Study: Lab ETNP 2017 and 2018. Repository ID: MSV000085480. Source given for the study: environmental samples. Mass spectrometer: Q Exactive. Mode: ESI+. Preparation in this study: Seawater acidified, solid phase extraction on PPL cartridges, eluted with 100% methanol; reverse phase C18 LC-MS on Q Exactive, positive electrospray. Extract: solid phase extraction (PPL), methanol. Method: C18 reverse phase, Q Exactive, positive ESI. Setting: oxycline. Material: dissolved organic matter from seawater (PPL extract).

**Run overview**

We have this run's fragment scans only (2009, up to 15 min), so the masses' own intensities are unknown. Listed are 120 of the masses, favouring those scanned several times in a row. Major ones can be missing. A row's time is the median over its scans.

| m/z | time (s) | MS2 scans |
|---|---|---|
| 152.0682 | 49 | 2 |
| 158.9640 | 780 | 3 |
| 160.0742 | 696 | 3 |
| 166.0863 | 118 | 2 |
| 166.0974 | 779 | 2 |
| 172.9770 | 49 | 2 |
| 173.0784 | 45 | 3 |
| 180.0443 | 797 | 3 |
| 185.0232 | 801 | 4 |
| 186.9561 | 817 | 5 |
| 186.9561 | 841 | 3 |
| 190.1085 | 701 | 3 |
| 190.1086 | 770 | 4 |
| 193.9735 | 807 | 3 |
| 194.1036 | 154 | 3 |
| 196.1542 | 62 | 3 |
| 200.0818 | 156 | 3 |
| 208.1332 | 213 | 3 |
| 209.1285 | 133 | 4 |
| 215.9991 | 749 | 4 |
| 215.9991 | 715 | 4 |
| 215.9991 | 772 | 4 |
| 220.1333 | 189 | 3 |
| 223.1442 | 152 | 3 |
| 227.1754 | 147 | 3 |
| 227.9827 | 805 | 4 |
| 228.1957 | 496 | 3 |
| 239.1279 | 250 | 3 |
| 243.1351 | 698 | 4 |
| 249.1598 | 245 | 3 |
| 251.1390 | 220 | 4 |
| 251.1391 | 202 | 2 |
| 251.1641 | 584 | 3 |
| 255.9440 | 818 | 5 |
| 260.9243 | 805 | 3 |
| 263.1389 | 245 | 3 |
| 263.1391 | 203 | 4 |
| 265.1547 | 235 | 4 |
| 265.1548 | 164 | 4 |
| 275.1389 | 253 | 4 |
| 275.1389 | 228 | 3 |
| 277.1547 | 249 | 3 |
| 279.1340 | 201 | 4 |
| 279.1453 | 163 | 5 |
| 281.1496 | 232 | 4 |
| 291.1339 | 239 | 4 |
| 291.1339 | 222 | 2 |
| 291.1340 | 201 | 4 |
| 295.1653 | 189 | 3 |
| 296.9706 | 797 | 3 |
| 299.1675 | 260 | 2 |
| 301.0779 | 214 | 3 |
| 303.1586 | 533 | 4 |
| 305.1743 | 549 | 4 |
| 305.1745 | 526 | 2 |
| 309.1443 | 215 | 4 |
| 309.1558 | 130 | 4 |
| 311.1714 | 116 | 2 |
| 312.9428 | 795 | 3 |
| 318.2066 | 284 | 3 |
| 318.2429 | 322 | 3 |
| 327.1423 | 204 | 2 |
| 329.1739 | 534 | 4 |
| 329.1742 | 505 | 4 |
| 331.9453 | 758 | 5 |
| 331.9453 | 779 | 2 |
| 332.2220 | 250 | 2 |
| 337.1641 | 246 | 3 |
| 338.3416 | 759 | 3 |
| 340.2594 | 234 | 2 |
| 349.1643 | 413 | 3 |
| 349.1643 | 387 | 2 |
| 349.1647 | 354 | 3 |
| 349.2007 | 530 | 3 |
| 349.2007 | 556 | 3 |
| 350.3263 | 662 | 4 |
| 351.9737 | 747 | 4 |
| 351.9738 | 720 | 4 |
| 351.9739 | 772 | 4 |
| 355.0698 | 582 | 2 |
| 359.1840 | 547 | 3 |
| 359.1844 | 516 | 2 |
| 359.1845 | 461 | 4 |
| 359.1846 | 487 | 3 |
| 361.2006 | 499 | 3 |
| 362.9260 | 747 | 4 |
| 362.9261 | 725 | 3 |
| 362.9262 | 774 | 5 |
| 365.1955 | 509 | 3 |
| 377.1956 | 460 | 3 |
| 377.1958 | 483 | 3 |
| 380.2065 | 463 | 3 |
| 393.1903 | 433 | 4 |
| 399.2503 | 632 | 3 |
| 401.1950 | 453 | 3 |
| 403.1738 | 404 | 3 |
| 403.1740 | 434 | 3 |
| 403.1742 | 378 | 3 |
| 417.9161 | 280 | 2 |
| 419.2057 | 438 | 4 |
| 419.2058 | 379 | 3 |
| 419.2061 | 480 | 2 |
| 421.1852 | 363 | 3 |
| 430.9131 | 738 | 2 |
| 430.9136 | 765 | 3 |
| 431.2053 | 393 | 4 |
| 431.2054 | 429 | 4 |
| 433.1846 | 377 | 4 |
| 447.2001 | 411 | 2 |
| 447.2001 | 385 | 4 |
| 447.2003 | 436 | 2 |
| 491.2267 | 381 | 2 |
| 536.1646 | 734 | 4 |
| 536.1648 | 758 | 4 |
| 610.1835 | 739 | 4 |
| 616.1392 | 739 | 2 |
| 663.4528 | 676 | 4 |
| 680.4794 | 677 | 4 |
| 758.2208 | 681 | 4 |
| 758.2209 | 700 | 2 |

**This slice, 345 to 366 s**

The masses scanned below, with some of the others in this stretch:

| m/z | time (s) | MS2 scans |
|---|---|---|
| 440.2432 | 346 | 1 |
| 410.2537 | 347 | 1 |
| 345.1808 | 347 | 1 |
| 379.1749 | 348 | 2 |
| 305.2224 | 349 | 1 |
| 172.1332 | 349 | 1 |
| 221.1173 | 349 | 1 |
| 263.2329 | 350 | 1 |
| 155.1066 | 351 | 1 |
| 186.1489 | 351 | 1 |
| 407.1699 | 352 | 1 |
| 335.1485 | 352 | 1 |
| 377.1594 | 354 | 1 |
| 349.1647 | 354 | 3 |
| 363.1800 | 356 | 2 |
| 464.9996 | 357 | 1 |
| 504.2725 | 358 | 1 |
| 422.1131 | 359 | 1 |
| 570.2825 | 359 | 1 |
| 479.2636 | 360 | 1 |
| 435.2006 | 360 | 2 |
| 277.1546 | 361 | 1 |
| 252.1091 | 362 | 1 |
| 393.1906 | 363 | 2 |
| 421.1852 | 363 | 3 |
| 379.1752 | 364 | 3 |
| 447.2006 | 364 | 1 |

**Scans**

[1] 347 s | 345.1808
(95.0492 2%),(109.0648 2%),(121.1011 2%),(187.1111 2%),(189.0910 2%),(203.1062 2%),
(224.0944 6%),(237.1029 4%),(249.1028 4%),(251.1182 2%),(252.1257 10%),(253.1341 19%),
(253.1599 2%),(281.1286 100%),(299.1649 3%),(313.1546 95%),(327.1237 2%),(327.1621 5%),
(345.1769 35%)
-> C19H25N2O4+; most likely C19H24N2O4 as [M+H]+. No structure assigned.

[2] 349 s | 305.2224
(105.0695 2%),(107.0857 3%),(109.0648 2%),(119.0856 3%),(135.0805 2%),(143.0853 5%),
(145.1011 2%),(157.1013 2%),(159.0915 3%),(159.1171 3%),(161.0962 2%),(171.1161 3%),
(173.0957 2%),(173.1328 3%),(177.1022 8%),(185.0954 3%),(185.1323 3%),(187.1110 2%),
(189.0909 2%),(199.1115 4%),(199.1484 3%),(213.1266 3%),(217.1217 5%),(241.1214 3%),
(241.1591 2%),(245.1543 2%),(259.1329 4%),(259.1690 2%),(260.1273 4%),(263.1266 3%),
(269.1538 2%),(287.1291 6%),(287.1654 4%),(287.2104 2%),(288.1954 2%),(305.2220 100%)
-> Tentative composition C18H29N2O2+.
Candidates for C18H28N2O2 [M+H]+, with the chance of each: CC12CC(=O)C3C(CCC4CC(O)CCC43C)C1CC(N)=N2 (19%) | CC1CC(=O)C23C(C)C(C(=O)NCCCN)=CC2(C)CCC13 (3%) | not listed (78%)

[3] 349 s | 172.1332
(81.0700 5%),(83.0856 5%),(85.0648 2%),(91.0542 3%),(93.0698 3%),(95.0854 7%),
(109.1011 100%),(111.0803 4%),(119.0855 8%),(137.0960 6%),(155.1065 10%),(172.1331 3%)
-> C9H18NO2+; most likely C9H14O2 as [M+NH4]+. No structure assigned.

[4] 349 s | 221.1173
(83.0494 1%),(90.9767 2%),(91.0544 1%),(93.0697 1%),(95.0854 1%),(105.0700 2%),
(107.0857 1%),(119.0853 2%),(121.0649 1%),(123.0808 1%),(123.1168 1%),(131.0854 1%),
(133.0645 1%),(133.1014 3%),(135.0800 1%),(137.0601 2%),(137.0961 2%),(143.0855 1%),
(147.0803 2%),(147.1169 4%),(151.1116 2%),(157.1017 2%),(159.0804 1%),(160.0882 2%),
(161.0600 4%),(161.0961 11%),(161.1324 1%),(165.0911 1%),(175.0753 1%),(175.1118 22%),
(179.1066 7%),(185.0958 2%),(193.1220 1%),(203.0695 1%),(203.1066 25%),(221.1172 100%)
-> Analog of Terrecyclic Acid (C=C1C(=O)CC2C3CCC(C(=O)O)C12CC3(C)C); mass difference -28.0313, -C2H4. (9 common, 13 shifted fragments) Ion C13H17O3+, neutral C13H16O3. The scaffold is a hypothesis.

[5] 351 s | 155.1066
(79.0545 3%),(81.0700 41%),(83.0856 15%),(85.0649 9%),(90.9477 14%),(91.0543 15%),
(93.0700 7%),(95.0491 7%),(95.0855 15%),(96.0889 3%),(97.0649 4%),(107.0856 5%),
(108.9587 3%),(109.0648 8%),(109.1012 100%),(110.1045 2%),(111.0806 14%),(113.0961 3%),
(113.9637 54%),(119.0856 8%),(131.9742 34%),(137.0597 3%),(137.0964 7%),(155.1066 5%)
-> Comes out with scan 3, and the two masses fit one molecule, C9H14O2, as [M+NH4]+ there and [M+H]+ here. So this ion is probably C9H15O2+.

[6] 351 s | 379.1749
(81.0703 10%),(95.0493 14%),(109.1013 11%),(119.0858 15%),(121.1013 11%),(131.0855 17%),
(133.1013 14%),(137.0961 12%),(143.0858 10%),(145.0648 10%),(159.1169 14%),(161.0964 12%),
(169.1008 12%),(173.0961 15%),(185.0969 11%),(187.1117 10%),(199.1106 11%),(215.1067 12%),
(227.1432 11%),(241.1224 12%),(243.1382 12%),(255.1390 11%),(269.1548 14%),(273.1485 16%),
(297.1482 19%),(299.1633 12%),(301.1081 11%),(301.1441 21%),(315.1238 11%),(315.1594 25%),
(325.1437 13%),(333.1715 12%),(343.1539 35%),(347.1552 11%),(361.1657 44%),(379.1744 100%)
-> C20H27O7+; most likely C20H26O7 as [M+H]+. No structure assigned.

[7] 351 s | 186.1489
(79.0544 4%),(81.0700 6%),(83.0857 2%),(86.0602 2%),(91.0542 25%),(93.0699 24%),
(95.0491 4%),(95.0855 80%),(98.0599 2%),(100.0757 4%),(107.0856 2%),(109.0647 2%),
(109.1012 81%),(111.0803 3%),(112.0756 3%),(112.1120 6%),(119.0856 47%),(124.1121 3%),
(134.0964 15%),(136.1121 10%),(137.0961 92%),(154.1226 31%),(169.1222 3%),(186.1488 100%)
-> Composition C10H20NO2+; not identified further.

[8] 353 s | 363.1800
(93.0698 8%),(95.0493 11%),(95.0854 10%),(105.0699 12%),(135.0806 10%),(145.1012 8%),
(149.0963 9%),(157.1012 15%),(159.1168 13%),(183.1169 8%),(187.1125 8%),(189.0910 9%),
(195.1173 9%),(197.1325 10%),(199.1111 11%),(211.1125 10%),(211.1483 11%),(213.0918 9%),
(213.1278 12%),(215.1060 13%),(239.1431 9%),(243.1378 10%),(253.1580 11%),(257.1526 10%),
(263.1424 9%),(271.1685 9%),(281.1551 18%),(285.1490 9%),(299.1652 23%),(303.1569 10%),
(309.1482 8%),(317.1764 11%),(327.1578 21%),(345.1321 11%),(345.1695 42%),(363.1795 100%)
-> C20H27O6+; most likely C20H26O6 as [M+H]+. No structure assigned.

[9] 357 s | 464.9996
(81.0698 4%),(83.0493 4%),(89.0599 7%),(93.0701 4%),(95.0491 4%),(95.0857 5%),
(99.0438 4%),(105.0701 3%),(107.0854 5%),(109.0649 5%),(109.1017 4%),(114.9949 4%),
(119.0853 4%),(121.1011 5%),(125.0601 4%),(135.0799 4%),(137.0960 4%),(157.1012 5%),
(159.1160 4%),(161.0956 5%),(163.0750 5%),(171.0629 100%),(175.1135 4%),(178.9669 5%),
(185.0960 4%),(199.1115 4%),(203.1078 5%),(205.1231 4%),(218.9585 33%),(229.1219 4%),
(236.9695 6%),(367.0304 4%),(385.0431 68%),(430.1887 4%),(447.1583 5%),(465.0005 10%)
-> Precursor loses SO3 to 385.0431. Fragments with one fitting formula: 121.1011 C9H13+, 109.0649 C7H9O+, 89.0599 C4H9O2+.

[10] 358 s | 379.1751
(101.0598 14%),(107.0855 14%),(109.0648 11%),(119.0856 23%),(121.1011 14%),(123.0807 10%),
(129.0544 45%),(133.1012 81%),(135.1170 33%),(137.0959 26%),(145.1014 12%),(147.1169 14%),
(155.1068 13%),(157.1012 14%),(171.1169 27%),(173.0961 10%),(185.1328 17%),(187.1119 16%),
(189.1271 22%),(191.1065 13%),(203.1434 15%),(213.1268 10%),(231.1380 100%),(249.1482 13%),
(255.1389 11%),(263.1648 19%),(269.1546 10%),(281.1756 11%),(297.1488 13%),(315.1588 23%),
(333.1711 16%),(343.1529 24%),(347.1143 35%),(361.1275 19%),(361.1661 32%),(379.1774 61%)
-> C20H27O7+; most likely C20H26O7 as [M+H]+. No structure assigned.

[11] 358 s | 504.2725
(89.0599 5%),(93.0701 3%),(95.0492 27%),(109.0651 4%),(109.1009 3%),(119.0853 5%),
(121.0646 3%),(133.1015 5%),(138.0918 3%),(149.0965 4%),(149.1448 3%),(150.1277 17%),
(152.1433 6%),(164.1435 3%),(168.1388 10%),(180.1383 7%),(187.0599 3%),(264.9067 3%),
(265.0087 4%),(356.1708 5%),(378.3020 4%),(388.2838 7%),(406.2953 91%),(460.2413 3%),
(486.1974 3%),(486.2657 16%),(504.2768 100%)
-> Precursor loses H3PO4 to 406.2953. Fragments with one fitting formula: 168.1388 C10H18NO+, 152.1433 C10H18N+, 150.1277 C10H16N+, 95.0492 C6H7O+, 89.0599 C4H9O2+.

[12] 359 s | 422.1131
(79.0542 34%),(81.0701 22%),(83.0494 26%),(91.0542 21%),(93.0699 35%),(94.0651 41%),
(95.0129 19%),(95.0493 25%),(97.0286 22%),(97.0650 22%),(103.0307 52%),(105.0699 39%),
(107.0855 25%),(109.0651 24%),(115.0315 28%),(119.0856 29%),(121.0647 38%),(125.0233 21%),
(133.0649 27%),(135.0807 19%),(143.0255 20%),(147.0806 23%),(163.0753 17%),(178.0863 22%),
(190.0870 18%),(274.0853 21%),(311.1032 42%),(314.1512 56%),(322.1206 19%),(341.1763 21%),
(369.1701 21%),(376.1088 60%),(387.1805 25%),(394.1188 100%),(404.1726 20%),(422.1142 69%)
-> Precursor loses CO to 394.1188, CH2O2 to 376.1088. Fragments with one fitting formula: 121.0647 C8H9O+, 105.0699 C8H9+, 94.0651 C6H8N+, 93.0699 C7H9+, 79.0542 C6H7+.

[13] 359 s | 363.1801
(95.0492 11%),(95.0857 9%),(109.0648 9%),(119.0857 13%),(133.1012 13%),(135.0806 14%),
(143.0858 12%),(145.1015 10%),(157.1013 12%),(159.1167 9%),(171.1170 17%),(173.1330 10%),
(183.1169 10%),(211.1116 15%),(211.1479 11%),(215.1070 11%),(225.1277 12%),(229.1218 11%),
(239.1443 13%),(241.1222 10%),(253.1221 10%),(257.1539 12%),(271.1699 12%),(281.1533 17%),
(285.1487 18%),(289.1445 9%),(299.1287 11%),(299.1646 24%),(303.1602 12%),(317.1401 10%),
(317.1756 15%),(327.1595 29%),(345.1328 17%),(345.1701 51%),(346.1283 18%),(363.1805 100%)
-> C20H27O6+; most likely C20H26O6 as [M+H]+. No structure assigned.

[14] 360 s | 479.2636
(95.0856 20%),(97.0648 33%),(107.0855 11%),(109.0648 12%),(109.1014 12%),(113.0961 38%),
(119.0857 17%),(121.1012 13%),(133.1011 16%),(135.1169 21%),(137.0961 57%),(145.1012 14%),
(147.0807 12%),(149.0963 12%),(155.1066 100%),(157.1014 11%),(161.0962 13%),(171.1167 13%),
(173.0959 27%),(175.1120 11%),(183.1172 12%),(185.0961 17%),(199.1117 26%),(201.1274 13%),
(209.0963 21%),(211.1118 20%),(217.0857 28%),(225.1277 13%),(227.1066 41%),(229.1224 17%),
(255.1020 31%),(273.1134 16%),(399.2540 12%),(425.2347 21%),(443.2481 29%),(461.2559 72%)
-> C26H39O8+; most likely C26H38O8 as [M+H]+. No structure assigned.

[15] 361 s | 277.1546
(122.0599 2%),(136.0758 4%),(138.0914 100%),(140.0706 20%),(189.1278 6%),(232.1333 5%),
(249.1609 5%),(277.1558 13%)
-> Tentative composition C15H21N2O3+.

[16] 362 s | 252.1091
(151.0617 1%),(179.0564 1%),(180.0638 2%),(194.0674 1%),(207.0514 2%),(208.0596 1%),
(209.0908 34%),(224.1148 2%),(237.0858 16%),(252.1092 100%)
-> Tentative composition C10H14N5O3+.

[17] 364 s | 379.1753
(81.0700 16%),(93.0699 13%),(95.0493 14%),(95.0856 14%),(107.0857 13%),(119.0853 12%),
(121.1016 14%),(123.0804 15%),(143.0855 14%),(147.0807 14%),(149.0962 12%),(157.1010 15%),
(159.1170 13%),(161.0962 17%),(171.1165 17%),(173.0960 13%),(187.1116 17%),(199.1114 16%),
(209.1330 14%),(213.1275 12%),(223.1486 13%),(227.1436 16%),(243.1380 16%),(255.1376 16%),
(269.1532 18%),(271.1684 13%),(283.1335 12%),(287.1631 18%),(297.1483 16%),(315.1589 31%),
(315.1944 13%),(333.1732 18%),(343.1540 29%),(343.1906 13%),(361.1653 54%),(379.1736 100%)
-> C20H27O7+; most likely C20H26O7 as [M+H]+. No structure assigned.
Candidates for C20H26O7 [M+H]+, with the chance of each: Chaparrinone, CC1=CC(=O)C(O)C2(C)C1CC1OC(=O)CC3C(C)C(O)C4(O)OCC13C42 (15%) | Abyssomicin V, CC1CC(C)C(=O)C2=C3OC4(C)C(CO)CC3(OC2=O)C(CCC1=O)C4O (4%) | not listed (81%)

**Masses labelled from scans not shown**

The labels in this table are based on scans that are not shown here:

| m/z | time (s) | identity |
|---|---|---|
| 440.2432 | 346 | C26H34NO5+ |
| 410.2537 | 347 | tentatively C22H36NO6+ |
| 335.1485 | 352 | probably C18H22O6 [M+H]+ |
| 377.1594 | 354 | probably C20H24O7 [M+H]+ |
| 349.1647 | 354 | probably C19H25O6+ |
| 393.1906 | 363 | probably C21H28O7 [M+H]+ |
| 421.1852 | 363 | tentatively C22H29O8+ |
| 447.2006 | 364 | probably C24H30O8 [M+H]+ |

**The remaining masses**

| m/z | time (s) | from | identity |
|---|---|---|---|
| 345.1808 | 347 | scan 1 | probably C19H24N2O4 [M+H]+ |
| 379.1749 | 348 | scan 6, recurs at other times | probably C20H26O7 [M+H]+ (perhaps background, or a peak's tail) |
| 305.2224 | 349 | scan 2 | tentatively C18H29N2O2+ |
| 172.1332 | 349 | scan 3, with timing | probably [M+NH4]+ of the molecule that gives 155.1066 (C9H14O2) |
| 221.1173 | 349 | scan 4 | C13H17O3+ |
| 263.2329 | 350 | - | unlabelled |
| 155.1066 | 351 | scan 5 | probably C9H14O2 [M+H]+ |
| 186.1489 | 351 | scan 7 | C10H20NO2+ |
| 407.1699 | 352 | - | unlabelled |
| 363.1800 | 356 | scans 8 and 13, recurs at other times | probably C20H26O6 [M+H]+ (perhaps background, or a peak's tail) |
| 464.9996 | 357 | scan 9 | unlabelled |
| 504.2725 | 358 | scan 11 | unlabelled |
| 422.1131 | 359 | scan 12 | unlabelled |
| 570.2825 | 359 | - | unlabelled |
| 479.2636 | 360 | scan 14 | probably C26H38O8 [M+H]+ |
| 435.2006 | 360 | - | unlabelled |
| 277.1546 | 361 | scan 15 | tentatively C15H21N2O3+ |
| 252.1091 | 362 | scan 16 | tentatively C10H14N5O3+ |
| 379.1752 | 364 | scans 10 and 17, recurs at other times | probably C20H26O7 [M+H]+ (perhaps background, or a peak's tail) |

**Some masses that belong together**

- At 351 s, 2 masses probably come from one molecule, C9H14O2: 155.1066 [M+H]+ and 172.1332 [M+NH4]+.